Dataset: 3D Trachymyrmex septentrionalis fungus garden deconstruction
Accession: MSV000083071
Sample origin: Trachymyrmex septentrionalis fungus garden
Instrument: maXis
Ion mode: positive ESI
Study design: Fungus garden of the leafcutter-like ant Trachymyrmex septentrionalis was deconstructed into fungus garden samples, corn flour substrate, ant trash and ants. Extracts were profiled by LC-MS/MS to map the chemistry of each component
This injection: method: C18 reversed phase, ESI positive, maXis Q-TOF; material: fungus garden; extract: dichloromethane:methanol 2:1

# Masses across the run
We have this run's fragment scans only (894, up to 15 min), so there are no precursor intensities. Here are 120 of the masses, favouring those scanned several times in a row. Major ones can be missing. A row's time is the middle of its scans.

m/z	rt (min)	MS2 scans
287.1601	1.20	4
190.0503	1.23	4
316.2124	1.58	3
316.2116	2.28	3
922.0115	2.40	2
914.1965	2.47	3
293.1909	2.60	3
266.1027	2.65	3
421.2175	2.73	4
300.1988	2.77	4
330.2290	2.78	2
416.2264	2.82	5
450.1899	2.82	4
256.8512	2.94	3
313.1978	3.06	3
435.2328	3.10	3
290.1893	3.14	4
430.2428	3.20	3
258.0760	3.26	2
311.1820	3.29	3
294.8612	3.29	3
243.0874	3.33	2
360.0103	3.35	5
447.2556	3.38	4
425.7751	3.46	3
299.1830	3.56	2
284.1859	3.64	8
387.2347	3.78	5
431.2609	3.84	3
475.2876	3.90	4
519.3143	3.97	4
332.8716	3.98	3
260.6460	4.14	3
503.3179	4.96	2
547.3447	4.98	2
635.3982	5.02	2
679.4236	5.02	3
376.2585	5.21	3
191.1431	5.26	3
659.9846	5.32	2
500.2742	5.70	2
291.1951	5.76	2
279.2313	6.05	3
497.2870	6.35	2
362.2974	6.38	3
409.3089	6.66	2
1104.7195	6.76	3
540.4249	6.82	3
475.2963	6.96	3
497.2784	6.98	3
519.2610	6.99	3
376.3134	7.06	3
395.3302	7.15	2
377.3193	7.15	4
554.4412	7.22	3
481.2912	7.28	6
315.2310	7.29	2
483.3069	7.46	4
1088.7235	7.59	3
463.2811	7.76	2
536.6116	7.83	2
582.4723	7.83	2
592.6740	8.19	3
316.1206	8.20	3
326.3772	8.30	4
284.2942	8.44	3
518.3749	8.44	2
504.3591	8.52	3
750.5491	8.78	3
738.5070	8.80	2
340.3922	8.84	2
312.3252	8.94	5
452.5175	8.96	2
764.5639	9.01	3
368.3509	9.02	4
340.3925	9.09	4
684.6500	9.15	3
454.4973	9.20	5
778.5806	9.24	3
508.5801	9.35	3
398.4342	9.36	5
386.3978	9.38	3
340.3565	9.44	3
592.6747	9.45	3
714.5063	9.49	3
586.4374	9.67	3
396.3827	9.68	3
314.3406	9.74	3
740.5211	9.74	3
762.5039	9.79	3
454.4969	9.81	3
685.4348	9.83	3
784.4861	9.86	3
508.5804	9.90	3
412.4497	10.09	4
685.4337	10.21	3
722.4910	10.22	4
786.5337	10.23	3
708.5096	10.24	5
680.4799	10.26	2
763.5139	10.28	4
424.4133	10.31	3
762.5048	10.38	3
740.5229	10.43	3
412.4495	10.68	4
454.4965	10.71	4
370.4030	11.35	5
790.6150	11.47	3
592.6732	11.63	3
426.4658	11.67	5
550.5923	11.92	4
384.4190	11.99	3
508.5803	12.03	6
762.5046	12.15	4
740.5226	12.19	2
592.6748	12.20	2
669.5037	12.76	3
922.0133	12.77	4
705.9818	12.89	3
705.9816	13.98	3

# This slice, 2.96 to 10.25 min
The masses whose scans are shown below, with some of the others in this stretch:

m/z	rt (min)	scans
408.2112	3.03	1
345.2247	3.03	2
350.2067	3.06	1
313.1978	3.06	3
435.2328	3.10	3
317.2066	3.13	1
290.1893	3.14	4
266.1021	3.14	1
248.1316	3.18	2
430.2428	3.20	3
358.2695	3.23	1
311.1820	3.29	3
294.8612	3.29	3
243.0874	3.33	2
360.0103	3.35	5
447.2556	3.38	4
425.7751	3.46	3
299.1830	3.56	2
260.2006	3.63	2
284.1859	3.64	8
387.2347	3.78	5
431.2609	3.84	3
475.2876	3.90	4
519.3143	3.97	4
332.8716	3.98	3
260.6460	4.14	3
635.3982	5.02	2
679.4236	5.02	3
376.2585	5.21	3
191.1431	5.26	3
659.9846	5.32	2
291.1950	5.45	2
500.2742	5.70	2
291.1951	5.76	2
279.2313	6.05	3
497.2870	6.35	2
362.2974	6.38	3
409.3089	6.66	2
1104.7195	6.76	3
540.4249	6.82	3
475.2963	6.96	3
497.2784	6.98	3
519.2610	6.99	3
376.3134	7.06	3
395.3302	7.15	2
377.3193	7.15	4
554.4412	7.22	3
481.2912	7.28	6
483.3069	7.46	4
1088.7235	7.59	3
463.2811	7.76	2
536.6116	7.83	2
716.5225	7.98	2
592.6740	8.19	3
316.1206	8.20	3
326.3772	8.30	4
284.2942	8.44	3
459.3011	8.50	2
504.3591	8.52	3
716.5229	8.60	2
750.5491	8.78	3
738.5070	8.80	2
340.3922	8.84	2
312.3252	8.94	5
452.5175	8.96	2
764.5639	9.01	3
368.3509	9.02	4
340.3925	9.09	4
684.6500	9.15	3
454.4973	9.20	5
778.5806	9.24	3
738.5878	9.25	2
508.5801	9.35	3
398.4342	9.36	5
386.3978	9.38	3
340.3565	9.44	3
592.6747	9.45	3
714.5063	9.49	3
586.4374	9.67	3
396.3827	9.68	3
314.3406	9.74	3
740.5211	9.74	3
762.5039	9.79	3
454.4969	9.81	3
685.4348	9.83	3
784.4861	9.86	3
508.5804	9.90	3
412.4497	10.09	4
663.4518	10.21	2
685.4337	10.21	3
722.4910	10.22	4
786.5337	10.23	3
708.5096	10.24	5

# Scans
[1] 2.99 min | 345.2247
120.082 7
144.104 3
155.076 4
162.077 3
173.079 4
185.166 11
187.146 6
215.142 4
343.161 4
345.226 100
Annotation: Fragments with one fitting formula: 120.082 C8H10N+. Commonly read as 120.082 (phenylalanine immonium), though other structures fit.

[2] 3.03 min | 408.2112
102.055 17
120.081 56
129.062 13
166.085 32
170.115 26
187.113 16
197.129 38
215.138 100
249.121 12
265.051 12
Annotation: Composition C20H30N3O6+; not identified further.
Peak formulas, by exact mass:
102.055 C4H8NO2+
120.081 C8H10N+
187.113 C13H15O+
197.129 C10H17N2O2+

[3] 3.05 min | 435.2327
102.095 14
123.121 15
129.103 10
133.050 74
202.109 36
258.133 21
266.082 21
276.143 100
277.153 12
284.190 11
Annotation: Unknown.

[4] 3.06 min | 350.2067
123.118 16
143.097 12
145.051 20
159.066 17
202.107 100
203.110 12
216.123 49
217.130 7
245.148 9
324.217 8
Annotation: Fragments with one fitting formula: 123.118 C9H15+. Formula candidates: C18H28N3O4+ 0.27.

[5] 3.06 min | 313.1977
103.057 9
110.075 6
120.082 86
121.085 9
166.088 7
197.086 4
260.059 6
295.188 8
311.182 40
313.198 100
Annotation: Fragments with one fitting formula: 166.088 C9H12NO2+, 120.082 C8H10N+. Commonly read as 120.082 (phenylalanine immonium), though other structures fit.

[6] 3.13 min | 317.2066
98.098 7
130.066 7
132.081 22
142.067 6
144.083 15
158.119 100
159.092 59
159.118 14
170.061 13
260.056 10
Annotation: Ion C15H29N2O5+, likely [M+H]+ of C15H28N2O5; structure open.
Peak formulas, by exact mass:
130.066 C9H8N+
132.081 C9H10N+
158.119 C8H16NO2+ (C7H13NO3 lost)
159.092 C10H11N2+
159.118 C12H15+
170.061 C11H8NO+

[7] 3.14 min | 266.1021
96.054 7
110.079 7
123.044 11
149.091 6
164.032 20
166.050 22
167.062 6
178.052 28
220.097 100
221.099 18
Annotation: Ion C13H16NO5+, likely [M+H]+ of C13H15NO5; structure open.
Peak formulas, by exact mass:
123.044 C7H7O2+ (C6H9NO3 lost)
166.050 C8H8NO3+ (C5H8O2 lost)
178.052 C9H8NO3+ (C4H8O2 lost)
220.097 C12H14NO3+ (CH2O2 lost)

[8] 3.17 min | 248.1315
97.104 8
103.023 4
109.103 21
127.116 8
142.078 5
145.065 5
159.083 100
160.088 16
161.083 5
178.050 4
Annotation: Best ion formula, uncertain: C11H22NO3S+. This scan alone may not settle the call.

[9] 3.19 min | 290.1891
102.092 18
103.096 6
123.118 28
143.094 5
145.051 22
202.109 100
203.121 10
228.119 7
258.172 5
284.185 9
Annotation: Fragments with one fitting formula: 123.118 C9H15+, 102.092 C5H12NO+.

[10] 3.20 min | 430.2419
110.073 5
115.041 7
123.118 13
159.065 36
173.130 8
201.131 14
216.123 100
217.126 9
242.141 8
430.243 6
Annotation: Likely COC(=O)CCC(=O)OCCN1C(C)(C)CC(OC(=O)CCC(=O)OC)CC1(C)C (C21H35NO8, [M+H]+).
Peak formulas, by exact mass:
123.118 C9H15+
159.065 C7H11O4+ from *CCOC(=O)CCC(=O)OC
216.123 C10H18NO4+
242.141 C12H20NO4+ (C9H16O4 lost)
430.243 C21H36NO8+ (precursor)
Possible structures for C21H35NO8 [M+H]+ (probability):
76% COC(=O)CCC(=O)OCCN1C(C)(C)CC(OC(=O)CCC(=O)OC)CC1(C)C
24% other

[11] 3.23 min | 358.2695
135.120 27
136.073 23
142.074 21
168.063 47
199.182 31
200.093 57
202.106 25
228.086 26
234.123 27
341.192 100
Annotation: Composition C18H36N3O4+; not identified further. This scan alone may not settle the call. Much of the strong signal is not assigned to this ion.

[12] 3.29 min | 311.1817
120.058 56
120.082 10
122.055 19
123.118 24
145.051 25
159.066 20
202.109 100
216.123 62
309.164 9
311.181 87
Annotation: Fragments with one fitting formula: 123.118 C9H15+. Formula candidates: C12H27N2O7+ 0.14.

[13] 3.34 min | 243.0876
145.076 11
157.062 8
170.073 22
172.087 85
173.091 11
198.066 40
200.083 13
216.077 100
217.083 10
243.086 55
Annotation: [M+H]+ of lumichrome (C12H10N4O2); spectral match. Cc1cc2nc3[nH]c(=O)[nH]c(=O)c3nc2cc1C.
Peak formulas, by exact mass:
145.076 C9H9N2+ (C3H2N2O2 lost)
172.087 C10H10N3+ (C2HNO2 lost)
198.066 C11H8N3O+ (CH3NO lost)
200.083 C11H10N3O+ (HNCO lost)
216.077 C11H10N3O2+ (HCN lost)
243.086 C12H11N4O2+ (precursor)

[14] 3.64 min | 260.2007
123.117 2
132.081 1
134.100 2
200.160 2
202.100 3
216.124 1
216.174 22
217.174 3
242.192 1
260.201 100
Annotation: Ion C17H26NO+, likely [M+H]+ of C17H25NO; structure open.
Peak formulas, by exact mass:
123.117 C9H15+ (C8H11NO lost)
132.081 C9H10N+ (C8H16O lost)
216.174 C15H22N+ (C2H4O lost)
242.192 C17H24N+ (H2O lost)
260.201 C17H26NO+ (precursor)

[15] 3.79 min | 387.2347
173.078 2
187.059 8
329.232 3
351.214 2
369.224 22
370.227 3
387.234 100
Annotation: Ion C18H36NaO7+, likely [M+Na]+ of C18H36O7; structure open.
Peak formulas, by exact mass:
173.078 C6H14NaO4+
187.059 C6H12NaO5+
369.224 C18H34NaO6+ (H2O lost)
387.234 C18H36NaO7+ (precursor)

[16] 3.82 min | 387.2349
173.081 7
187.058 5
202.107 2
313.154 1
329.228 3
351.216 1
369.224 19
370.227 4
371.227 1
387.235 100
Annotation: Ion C18H36NaO7+, likely [M+Na]+ of C18H36O7; structure open.
Peak formulas, by exact mass:
173.081 C8H13O4+
187.058 C6H12NaO5+
369.224 C18H34NaO6+ (H2O lost)
387.235 C18H36NaO7+ (precursor)

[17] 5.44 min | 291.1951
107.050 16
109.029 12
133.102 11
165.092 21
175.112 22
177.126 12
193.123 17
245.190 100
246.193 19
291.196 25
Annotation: Composition C18H27O3+; not identified further.
Peak formulas, by exact mass:
107.050 C7H7O+ (C11H20O2 lost)
109.029 C6H5O2+ (C12H22O lost)
133.102 C10H13+ (C8H14O3 lost)
165.092 C10H13O2+ (C8H14O lost)
175.112 C12H15O+ (C6H12O2 lost)
193.123 C12H17O2+ (C6H10O lost)
245.190 C17H25O+ (CH2O2 lost)
291.196 C18H27O3+ (precursor)

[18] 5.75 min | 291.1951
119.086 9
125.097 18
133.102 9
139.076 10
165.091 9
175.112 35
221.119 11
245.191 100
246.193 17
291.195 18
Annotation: Composition C18H27O3+; not identified further.
Peak formulas, by exact mass:
119.086 C9H11+ (C9H16O3 lost)
125.097 C8H13O+ (C10H14O2 lost)
133.102 C10H13+ (C8H14O3 lost)
139.076 C8H11O2+ (C10H16O lost)
165.091 C10H13O2+ (C8H14O lost)
175.112 C12H15O+ (C6H12O2 lost)
221.119 C13H17O3+ (C5H10 lost)
245.191 C17H25O+ (CH2O2 lost)
291.195 C18H27O3+ (precursor)

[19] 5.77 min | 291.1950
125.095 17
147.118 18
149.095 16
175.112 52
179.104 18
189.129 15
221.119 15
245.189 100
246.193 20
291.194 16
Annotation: Composition C18H27O3+; not identified further.
Peak formulas, by exact mass:
147.118 C11H15+ (C7H12O3 lost)
175.112 C12H15O+ (C6H12O2 lost)
221.119 C13H17O3+ (C5H10 lost)
245.189 C17H25O+ (CH2O2 lost)
291.194 C18H27O3+ (precursor)

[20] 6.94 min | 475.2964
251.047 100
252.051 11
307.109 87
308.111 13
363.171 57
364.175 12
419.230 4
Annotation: Ion C28H44O4P+, likely [M+H]+ of C28H43O4P; structure open.
Peak formulas, by exact mass:
251.047 C12H12O4P+
307.109 C16H20O4P+ (C12H24 lost)
363.171 C20H28O4P+ (C8H16 lost)

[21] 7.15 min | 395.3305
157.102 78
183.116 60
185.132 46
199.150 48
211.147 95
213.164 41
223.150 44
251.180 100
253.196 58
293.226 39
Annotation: Composition C28H43O+; not identified further. Class: Steroids and steroid derivatives.
Peak formulas, by exact mass:
157.102 C12H13+
199.150 C15H19+ (C13H24O lost)
213.164 C16H21+ (C12H22O lost)
223.150 C17H19+ (C11H24O lost)
251.180 C19H23+ (C9H20O lost)
253.196 C19H25+ (C9H18O lost)
293.226 C22H29+ (C6H14O lost)
Possible structures (probability):
16% Cerevisterol, CC(C)C(C)C=CC(C)C1CCC2C3=CC(O)C4(O)CC(O)CCC4(C)C3CCC21C as [M+H-2H2O]+
14% ergosta-5,7,22,24(28)-tetraen-3beta-ol, C=C(C=CC(C)C1CCC2C3=CC=C4CC(O)CCC4(C)C3CCC21C)C(C)C as [M+H]+
6% 2beta,3beta,12alpha-trihydroxyergosta-7,22-diene, CC(C)C(C)C=CC(C)C1CCC2C3=CCC4CC(O)C(O)CC4(C)C3CC(O)C21C as [M+H-2H2O]+
64% other

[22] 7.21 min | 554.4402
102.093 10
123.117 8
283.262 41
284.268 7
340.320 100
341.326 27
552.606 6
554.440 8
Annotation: Composition C32H60NO6+; not identified further. Class: Fatty Acyls.
Peak formulas, by exact mass:
102.093 C5H12NO+
123.117 C9H15+
283.262 C18H35O2+
340.320 C21H42NO2+
554.440 C32H60NO6+ (precursor)

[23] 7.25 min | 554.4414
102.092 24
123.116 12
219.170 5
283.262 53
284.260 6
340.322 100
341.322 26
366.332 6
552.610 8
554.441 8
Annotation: Composition C32H60NO6+; not identified further.
Peak formulas, by exact mass:
102.092 C5H12NO+
283.262 C18H35O2+
284.260 C17H34NO2+
340.322 C21H42NO2+
554.441 C32H60NO6+ (precursor)

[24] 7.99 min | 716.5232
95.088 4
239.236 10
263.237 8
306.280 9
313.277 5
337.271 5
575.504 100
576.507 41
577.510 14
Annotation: phosphatidylethanolamine; PE 34:2; C39H74NO8P; [M+H]+.
Peak formulas, by exact mass:
263.237 C18H31O+
306.280 C20H36NO+
313.277 C19H37O3+
575.504 C37H67O4+ (C2H8NO4P lost)

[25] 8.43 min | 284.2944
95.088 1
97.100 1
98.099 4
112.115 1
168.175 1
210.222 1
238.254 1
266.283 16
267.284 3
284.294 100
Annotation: Ion C18H38NO+, likely [M+H]+ of C18H37NO; structure open.
Peak formulas, by exact mass:
168.175 C11H22N+ (C7H16O lost)
210.222 C14H28N+ (C4H10O lost)
238.254 C16H32N+ (C2H6O lost)
266.283 C18H36N+ (H2O lost)
284.294 C18H38NO+ (precursor)
Possible structures for C18H37NO [M+H]+ (probability):
32% N-octadecylidenehydroxylamine, CCCCCCCCCCCCCCCCCC=NO
13% N-octadecan-2-ylidenehydroxylamine, CCCCCCCCCCCCCCCCC(C)=NO
55% other

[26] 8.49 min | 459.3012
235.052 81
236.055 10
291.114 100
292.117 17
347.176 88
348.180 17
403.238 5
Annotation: Ion C28H44O3P+, likely [M+H]+ of C28H43O3P; structure open.
Peak formulas, by exact mass:
235.052 C12H12O3P+
291.114 C16H20O3P+ (C12H24 lost)
347.176 C20H28O3P+ (C8H16 lost)
Possible structures for C28H43O3P [M+H]+ (probability):
49% bis(2,4-ditert-butylphenyl) hydrogen phosphite, CC(C)(C)c1ccc(OP(O)Oc2ccc(C(C)(C)C)cc2C(C)(C)C)c(C(C)(C)C)c1
3% bis(3,5-ditert-butylphenyl) hydrogen phosphite, CC(C)(C)c1cc(OP(O)Oc2cc(C(C)(C)C)cc(C(C)(C)C)c2)cc(C(C)(C)C)c1
3% bis(3,4-ditert-butylphenyl) hydrogen phosphite, CC(C)(C)c1ccc(OP(O)Oc2ccc(C(C)(C)C)c(C(C)(C)C)c2)cc1C(C)(C)C
45% other

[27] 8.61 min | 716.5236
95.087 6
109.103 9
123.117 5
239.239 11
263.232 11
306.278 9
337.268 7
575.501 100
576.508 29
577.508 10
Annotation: [M+H]+ of PE 34:2, C39H74NO8P (rule-based lipid annotation).
Peak formulas, by exact mass:
123.117 C9H15+
239.239 C16H31O+
306.278 C20H36NO+

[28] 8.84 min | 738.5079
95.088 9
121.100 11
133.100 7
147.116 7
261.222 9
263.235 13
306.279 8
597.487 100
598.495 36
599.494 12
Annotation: Lipid: PE 36:5 (C41H72NO8P, [M+H]+). Only the total of carbons and double bonds is known.
Peak formulas, by exact mass:
147.116 C11H15+
261.222 C18H29O+
306.279 C20H36NO+
598.495 C35H69NO4P+ (C6H4O4 lost)

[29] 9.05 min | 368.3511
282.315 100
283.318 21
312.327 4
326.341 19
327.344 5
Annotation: Composition C23H46NO2+; not identified further.
Peak formulas, by exact mass:
282.315 C19H40N+ (C4H6O2 lost)
312.327 C20H42NO+ (C3H4O lost)
326.341 C21H44NO+ (C2H2O lost)

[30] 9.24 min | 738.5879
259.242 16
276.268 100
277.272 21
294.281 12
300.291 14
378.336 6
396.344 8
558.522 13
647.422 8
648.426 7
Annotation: Composition C43H80NO8+; not identified further.
Peak formulas, by exact mass:
259.242 C19H31+
276.268 C19H34N+
294.281 C19H36NO+
300.291 C18H38NO2+
378.336 C24H44NO2+

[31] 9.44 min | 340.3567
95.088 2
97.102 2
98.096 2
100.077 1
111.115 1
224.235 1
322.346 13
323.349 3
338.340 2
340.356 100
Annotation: Ion C22H46NO+, likely [M+H]+ of C22H45NO; structure open.
Peak formulas, by exact mass:
97.102 C7H13+
98.096 C6H12N+
322.346 C22H44N+ (H2O lost)
340.356 C22H46NO+ (precursor)
Possible structures for C22H45NO [M+H]+ (probability):
28% 2-[[(Z)-icos-11-enyl]amino]ethanol, CCCCCCCCC=CCCCCCCCCCCNCCO
6% 3-(nonadec-1-enylamino)propan-1-ol, CCCCCCCCCCCCCCCCCC=CNCCCO
3% CCCCCCCCCCCCCCCCC1CCC(O)C(C)N1 (in silico)
63% other

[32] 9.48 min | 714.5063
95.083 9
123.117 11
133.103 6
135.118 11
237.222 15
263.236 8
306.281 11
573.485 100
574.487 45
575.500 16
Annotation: PE 34:3, C39H72NO8P, [M+H]+; phosphatidylethanolamine by its class-specific fragments.
Peak formulas, by exact mass:
123.117 C9H15+
135.118 C10H15+
237.222 C16H29O+
263.236 C18H31O+
306.281 C20H36NO+

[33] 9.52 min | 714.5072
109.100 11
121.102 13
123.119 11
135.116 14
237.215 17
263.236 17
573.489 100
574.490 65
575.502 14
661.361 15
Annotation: Level 3: PE 34:3 | C39H72NO8P | [M+H]+.
Peak formulas, by exact mass:
121.102 C9H13+
135.116 C10H15+
573.489 C37H65O4+ (C2H8NO4P lost)
575.502 C37H67O4+ (C2H6NO4P lost)

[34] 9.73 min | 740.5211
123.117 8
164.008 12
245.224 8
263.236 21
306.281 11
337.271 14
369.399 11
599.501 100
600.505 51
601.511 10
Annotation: PE 36:4, C41H74NO8P, [M+H]+; phosphatidylethanolamine by its class-specific fragments. Only the total of carbons and double bonds is known.
Peak formulas, by exact mass:
123.117 C9H15+
263.236 C18H31O+
306.281 C20H36NO+

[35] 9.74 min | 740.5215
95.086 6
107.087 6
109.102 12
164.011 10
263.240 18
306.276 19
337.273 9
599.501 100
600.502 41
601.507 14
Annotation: Fragments are those of a phosphatidylethanolamine. Mass fits PE 36:4, C41H74NO8P, as [M+H]+. Only the total of carbons and double bonds is known.
Peak formulas, by exact mass:
95.086 C7H11+
109.102 C8H13+
164.011 C4H7NO4P+
337.273 C21H37O3+

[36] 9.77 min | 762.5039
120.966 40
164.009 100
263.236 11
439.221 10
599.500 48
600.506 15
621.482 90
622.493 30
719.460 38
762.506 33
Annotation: Elutes with scan 34, and together they fit one molecule, C41H74NO8P, as [M+H]+ there and [M+Na]+ here. So this ion is probably C41H74NNaO8P+.
Peak formulas, by exact mass:
164.009 C2H8NNaO4P+
622.493 C35H70NNaO4P+ (C6H4O4 lost)
719.460 C39H69NaO8P+ (C2H5N lost)
762.506 C41H74NNaO8P+ (precursor)

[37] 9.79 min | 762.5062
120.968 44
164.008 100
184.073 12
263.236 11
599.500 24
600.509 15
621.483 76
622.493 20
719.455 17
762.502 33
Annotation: Elutes with scan 34, and the two masses fit one molecule, C41H74NO8P, as [M+H]+ there and [M+Na]+ here. That would make the ion C41H74NNaO8P+.
Peak formulas, by exact mass:
164.008 C6H5NaO4+•
263.236 C16H32NaO+
622.493 C35H70NNaO4P+ (C6H4O4 lost)
719.455 C38H67NNaO8P+•
762.502 C41H74NNaO8P+ (precursor)

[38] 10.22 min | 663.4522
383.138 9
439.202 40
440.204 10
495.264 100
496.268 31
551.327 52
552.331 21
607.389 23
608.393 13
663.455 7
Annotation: Neutral formula C42H63O4P ([M+H]+); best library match Tris(2,4-di-tert-butylphenyl)phosphate, SMILES CC(C)(C)c1ccc(OP(=O)(Oc2ccc(C(C)(C)C)cc2C(C)(C)C)Oc2ccc(C(C)(C)C)cc2C(C)(C)C)c(C(C)(C)C)c1.
Peak formulas, by exact mass:
551.327 C34H48O4P+ (C8H16 lost)
663.455 C42H64O4P+ (precursor)

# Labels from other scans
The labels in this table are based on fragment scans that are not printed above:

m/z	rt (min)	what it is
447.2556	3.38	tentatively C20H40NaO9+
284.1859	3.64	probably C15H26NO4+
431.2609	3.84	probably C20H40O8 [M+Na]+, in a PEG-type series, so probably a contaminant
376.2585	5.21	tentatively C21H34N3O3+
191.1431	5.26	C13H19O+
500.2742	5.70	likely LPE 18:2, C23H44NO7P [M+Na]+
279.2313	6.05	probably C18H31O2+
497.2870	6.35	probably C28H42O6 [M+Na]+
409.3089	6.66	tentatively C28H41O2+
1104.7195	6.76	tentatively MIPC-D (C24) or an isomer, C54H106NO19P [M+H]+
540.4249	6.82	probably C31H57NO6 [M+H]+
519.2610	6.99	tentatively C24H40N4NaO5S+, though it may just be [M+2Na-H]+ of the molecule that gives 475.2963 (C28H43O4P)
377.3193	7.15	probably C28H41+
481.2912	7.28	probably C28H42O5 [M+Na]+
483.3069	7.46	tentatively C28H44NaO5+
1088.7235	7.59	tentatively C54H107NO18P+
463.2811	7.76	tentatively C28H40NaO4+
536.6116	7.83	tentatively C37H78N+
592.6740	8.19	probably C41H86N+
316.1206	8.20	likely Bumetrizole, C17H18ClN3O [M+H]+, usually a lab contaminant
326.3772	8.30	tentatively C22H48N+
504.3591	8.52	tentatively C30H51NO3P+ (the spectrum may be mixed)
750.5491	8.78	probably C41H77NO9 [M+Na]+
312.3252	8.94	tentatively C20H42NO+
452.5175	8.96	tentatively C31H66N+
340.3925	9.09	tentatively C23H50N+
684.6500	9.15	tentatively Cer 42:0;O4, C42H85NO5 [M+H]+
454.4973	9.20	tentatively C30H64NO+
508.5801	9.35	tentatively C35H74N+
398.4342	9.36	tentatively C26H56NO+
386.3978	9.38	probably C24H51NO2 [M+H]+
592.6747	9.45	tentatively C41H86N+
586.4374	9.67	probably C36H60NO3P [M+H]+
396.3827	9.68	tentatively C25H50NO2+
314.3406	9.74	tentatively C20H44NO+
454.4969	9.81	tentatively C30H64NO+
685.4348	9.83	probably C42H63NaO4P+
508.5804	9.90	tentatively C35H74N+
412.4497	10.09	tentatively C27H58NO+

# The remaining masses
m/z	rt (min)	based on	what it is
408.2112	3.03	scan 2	C20H30N3O6+
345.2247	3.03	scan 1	unknown
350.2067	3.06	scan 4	unknown
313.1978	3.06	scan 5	unknown
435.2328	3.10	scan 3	unknown
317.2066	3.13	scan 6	probably C15H28N2O5 [M+H]+
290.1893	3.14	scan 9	unknown
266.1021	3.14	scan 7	probably C13H15NO5 [M+H]+
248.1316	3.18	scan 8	tentatively C11H22NO3S+
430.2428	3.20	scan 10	likely COC(=O)CCC(=O)OCCN1C(C)(C)CC(OC(=O)CCC(=O)OC)CC1(C)C, C21H35NO8 [M+H]+, usually a lab contaminant
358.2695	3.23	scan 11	probably C18H36N3O4+ (the spectrum may be mixed)
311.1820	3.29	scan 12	unknown
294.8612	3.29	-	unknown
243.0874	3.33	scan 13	putatively lumichrome, C12H10N4O2 [M+H]+
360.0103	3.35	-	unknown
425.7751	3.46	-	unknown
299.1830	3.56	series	probably an ethoxylated polymer, one of a series 44.026 Da apart in neutral mass
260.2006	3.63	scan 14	probably C17H25NO [M+H]+
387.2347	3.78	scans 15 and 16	probably C18H36O7 [M+Na]+, in a PEG-type series, so probably a contaminant
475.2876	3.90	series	probably an ethoxylated polymer, one of a series 44.026 Da apart in neutral mass
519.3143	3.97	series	probably an ethoxylated polymer, one of a series 44.026 Da apart in neutral mass
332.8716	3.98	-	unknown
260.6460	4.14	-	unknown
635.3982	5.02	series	probably an ethoxylated polymer, one of a series 44.026 Da apart in neutral mass
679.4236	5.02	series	probably an ethoxylated polymer, one of a series 44.026 Da apart in neutral mass
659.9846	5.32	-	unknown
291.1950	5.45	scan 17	C18H27O3+
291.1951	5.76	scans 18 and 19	C18H27O3+
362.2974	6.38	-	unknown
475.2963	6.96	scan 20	probably C28H43O4P [M+H]+
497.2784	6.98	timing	probably [M+Na]+ of the molecule that gives 475.2963 (C28H43O4P)
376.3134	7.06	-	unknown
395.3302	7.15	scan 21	C28H43O+
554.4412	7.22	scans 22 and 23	C32H60NO6+
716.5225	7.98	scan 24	PE 34:2, C39H74NO8P [M+H]+
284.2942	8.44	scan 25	probably C18H37NO [M+H]+
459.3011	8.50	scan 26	probably C28H43O3P [M+H]+
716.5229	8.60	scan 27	PE 34:2, C39H74NO8P [M+H]+
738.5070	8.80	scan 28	PE 36:5, C41H72NO8P [M+H]+
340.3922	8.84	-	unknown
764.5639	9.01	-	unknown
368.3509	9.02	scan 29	C23H46NO2+
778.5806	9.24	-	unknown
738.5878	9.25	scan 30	C43H80NO8+
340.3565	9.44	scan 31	probably C22H45NO [M+H]+
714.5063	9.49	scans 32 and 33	PE 34:3, C39H72NO8P [M+H]+
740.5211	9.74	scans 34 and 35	PE 36:4, C41H74NO8P [M+H]+
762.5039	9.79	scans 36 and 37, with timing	probably [M+Na]+ of the molecule that gives 740.5211 (PE 36:4)
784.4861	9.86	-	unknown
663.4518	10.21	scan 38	putatively Tris(2,4-di-tert-butylphenyl)phosphate, C42H63O4P [M+H]+, usually a lab contaminant
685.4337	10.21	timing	probably [M+Na]+ of the molecule that gives 663.4518 (putatively Tris(2,4-di-tert-butylphenyl)phosphate), usually a lab contaminant
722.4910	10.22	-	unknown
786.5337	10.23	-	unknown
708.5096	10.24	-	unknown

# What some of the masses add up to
- At 6.96 min, 2 masses probably come from one molecule, C28H43O4P: 475.2963 [M+H]+ and 497.2784 [M+Na]+.
- At 9.74 min, 2 masses probably come from one molecule, PE 36:4 (C41H74NO8P): 740.5211 [M+H]+ and 762.5039 [M+Na]+.
- At 10.21 min, 2 masses probably come from one molecule, putatively Tris(2,4-di-tert-butylphenyl)phosphate (C42H63O4P), usually a lab contaminant: 663.4518 [M+H]+ and 685.4337 [M+Na]+.